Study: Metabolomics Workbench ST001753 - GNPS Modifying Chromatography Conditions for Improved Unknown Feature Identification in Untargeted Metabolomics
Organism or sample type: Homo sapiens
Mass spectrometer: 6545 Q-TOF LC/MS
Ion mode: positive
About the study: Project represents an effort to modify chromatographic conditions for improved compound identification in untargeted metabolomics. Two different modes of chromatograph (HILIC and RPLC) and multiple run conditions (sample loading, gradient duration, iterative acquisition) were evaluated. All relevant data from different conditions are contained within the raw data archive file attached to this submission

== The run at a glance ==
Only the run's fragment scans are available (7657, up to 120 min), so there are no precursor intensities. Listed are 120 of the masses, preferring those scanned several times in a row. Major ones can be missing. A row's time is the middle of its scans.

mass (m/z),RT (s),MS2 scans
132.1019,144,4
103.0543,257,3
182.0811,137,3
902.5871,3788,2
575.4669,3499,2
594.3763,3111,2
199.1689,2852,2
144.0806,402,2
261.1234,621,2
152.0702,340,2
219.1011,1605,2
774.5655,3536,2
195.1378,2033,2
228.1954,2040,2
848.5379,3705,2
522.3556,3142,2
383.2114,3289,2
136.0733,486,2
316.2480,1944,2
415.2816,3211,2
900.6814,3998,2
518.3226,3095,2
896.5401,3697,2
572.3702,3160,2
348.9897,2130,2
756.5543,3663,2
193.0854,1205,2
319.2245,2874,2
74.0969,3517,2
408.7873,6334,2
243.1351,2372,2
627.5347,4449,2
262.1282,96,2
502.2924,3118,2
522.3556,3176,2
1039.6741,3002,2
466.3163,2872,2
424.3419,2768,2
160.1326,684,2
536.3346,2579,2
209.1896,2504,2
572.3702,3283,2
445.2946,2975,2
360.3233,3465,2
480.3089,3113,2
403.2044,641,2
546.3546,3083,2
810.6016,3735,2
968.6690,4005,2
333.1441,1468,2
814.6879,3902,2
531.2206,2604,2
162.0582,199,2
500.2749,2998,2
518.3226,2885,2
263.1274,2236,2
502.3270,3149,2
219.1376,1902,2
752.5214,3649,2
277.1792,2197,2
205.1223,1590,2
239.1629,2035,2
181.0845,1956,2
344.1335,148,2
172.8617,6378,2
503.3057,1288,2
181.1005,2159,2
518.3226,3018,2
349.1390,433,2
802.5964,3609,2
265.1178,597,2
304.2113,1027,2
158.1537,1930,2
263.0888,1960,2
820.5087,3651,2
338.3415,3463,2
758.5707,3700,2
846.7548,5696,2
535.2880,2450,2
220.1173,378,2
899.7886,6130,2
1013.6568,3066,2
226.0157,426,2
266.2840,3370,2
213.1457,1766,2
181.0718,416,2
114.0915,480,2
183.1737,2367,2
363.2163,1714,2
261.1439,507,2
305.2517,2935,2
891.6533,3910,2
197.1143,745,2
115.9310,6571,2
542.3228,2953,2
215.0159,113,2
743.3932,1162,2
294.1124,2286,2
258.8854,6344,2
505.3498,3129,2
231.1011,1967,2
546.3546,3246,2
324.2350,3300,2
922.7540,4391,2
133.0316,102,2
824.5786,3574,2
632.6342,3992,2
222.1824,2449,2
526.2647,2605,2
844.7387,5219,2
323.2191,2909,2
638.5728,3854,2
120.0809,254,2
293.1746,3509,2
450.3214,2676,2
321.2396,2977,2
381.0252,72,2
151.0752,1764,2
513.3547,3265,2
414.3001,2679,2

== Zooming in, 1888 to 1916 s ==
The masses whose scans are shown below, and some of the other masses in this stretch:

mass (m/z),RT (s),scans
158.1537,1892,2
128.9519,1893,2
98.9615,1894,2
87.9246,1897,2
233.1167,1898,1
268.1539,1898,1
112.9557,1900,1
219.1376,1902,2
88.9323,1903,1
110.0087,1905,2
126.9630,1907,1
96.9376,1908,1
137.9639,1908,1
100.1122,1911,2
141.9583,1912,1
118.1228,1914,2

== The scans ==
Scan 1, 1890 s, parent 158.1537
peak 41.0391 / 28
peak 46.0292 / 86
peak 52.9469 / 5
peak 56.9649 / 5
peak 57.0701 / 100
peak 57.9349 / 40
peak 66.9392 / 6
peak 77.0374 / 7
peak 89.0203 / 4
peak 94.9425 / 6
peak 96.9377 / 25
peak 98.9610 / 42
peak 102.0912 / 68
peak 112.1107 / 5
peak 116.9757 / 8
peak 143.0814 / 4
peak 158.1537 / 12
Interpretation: Ion C9H20NO+, likely [M+H]+ of C9H19NO; structure open. A better scan would help confirm this.
Candidates for C9H19NO [M+H]+, with the chance of each: N,N-dibutylformamide, CCCCN(C=O)CCCC, p=15% | N,N-bis(2-methylpropyl)formamide, CC(C)CN(C=O)CC(C)C, p=6% | not listed, p=79%
Annotated peaks: 41.0391 C3H5+ | 46.0292 CH4NO+ | 57.0701 C4H9+ | 102.0912 C5H12NO+ (loss of C4H8) | 158.1537 C9H20NO+ (precursor)

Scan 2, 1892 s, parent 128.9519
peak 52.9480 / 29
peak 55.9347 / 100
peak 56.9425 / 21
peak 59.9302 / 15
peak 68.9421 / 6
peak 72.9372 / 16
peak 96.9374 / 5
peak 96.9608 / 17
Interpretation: Reads as inorganic or metal-containing ion.

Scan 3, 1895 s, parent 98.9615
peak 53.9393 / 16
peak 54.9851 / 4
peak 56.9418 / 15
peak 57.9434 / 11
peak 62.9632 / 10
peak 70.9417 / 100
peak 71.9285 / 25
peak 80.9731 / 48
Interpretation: Reads as inorganic or metal-containing ion.

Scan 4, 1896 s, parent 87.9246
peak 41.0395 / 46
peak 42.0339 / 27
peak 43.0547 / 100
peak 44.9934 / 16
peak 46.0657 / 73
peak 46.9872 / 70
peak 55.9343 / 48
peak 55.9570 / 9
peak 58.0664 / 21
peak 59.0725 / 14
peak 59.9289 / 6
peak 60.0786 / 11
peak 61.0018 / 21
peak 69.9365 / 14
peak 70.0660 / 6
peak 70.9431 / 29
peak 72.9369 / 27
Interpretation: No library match. No formula scored well.

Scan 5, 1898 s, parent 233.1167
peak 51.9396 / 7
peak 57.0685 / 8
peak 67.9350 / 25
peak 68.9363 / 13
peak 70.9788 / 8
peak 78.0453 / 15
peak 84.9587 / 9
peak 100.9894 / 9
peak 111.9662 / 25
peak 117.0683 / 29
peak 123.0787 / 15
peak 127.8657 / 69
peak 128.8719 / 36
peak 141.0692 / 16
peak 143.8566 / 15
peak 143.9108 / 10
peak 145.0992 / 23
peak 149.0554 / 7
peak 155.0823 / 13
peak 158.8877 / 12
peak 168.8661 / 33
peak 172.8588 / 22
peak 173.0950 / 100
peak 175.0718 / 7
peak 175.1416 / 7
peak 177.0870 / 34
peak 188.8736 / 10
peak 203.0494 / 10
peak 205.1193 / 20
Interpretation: The ion is C14H17O3+. Some main peaks are unassigned, so the spectrum may be mixed.

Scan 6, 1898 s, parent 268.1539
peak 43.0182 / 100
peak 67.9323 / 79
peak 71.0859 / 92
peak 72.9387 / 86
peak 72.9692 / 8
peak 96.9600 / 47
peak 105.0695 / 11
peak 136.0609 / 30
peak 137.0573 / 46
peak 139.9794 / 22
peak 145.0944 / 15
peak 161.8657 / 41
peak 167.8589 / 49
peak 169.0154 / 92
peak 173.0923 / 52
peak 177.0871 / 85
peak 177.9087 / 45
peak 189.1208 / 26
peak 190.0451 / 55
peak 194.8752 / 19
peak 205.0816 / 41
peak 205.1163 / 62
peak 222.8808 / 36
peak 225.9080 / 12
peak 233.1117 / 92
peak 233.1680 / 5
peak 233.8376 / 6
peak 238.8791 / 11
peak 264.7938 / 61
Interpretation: Best ion formula, uncertain: C14H22NO4+. Some main peaks are unassigned, so the spectrum may be mixed.

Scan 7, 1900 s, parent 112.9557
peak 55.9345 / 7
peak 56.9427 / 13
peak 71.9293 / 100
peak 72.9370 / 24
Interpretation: Reads as inorganic or metal-containing ion.

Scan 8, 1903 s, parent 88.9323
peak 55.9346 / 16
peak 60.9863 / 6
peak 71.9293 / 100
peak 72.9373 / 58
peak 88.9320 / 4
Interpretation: Reads as inorganic or metal-containing ion.

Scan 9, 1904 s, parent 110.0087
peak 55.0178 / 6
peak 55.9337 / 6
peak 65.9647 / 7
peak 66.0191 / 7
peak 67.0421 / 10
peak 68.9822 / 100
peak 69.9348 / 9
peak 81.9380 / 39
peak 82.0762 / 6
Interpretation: Reads as inorganic or metal-containing ion.

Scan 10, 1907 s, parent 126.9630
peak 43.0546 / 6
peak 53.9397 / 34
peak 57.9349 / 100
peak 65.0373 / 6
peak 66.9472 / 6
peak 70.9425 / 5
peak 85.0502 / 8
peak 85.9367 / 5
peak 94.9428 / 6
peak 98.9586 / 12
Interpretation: Reads as inorganic or metal-containing ion.

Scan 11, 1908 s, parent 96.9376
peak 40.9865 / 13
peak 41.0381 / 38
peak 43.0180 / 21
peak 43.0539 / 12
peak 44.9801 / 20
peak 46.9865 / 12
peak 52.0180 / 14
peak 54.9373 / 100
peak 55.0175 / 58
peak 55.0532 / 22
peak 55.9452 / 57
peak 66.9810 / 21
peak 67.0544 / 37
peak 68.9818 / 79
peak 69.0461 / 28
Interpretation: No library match. No formula scored well.

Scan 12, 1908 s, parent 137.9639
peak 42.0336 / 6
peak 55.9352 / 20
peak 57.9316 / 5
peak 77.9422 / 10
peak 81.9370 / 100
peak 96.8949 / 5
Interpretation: Reads as inorganic or metal-containing ion.

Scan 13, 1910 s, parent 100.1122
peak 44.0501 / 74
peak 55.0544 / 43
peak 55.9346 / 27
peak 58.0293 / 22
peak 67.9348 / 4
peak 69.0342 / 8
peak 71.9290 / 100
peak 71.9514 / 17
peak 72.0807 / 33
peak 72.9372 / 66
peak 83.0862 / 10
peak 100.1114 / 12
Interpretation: Ion C6H14N+, likely [M+H]+ of C6H13N; structure open. Some main peaks are unassigned, so the spectrum may be mixed.

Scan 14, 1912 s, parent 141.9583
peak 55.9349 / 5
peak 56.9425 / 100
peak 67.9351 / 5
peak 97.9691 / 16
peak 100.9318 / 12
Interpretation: Reads as inorganic or metal-containing ion.

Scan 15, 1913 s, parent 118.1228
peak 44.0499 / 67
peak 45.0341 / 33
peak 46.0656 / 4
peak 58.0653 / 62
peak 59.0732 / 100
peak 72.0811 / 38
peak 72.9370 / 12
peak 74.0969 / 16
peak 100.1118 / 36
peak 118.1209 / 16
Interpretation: [M+H]+ of C6H15NO, probably N,N-Diethylethanolamine, CCN(CC)CCO. Likely class: Organonitrogen compounds.
Candidates for C6H15NO [M+H]+, with the chance of each: N,N-Diethylethanolamine, CCN(CC)CCO, p=80% | not listed, p=20%
Annotated peaks: 44.0499 C2H6N+ (loss of C4H10O) | 45.0341 C2H5O+ (loss of C4H11N) | 46.0656 C2H8N+ (loss of C4H8O) | 58.0653 C3H8N+ (loss of C3H8O) | 72.0811 C4H10N+ (loss of C2H6O) | 74.0969 C4H12N+ (loss of C2H4O) | 100.1118 C6H14N+ (loss of H2O)

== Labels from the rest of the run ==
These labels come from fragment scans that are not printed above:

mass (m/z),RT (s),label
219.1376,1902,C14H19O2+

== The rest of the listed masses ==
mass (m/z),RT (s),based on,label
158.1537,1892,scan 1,probably C9H19NO [M+H]+
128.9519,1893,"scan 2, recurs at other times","probably an inorganic or metal-containing ion (perhaps background, or a peak's tail)"
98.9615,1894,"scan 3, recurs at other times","probably an inorganic or metal-containing ion (perhaps background, or a peak's tail)"
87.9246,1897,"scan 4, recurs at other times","unknown (perhaps background, or a peak's tail)"
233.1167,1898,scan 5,probably C14H17O3+ (the spectrum may be mixed)
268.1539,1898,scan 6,tentatively C14H22NO4+ (the spectrum may be mixed)
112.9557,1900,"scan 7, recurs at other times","probably an inorganic or metal-containing ion (perhaps background, or a peak's tail)"
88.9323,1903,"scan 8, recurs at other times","probably an inorganic or metal-containing ion (perhaps background, or a peak's tail)"
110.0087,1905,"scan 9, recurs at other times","probably an inorganic or metal-containing ion (perhaps background, or a peak's tail)"
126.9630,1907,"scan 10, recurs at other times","probably an inorganic or metal-containing ion (perhaps background, or a peak's tail)"
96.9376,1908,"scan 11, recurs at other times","unknown (perhaps background, or a peak's tail)"
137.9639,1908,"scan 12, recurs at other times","probably an inorganic or metal-containing ion (perhaps background, or a peak's tail)"
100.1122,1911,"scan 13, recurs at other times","probably C6H13N [M+H]+ (the spectrum may be mixed) (perhaps background, or a peak's tail)"
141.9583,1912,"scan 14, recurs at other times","probably an inorganic or metal-containing ion (perhaps background, or a peak's tail)"
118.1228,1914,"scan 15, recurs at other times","likely N,N-Diethylethanolamine, C6H15NO [M+H]+, usually a lab contaminant (perhaps background, or a peak's tail)"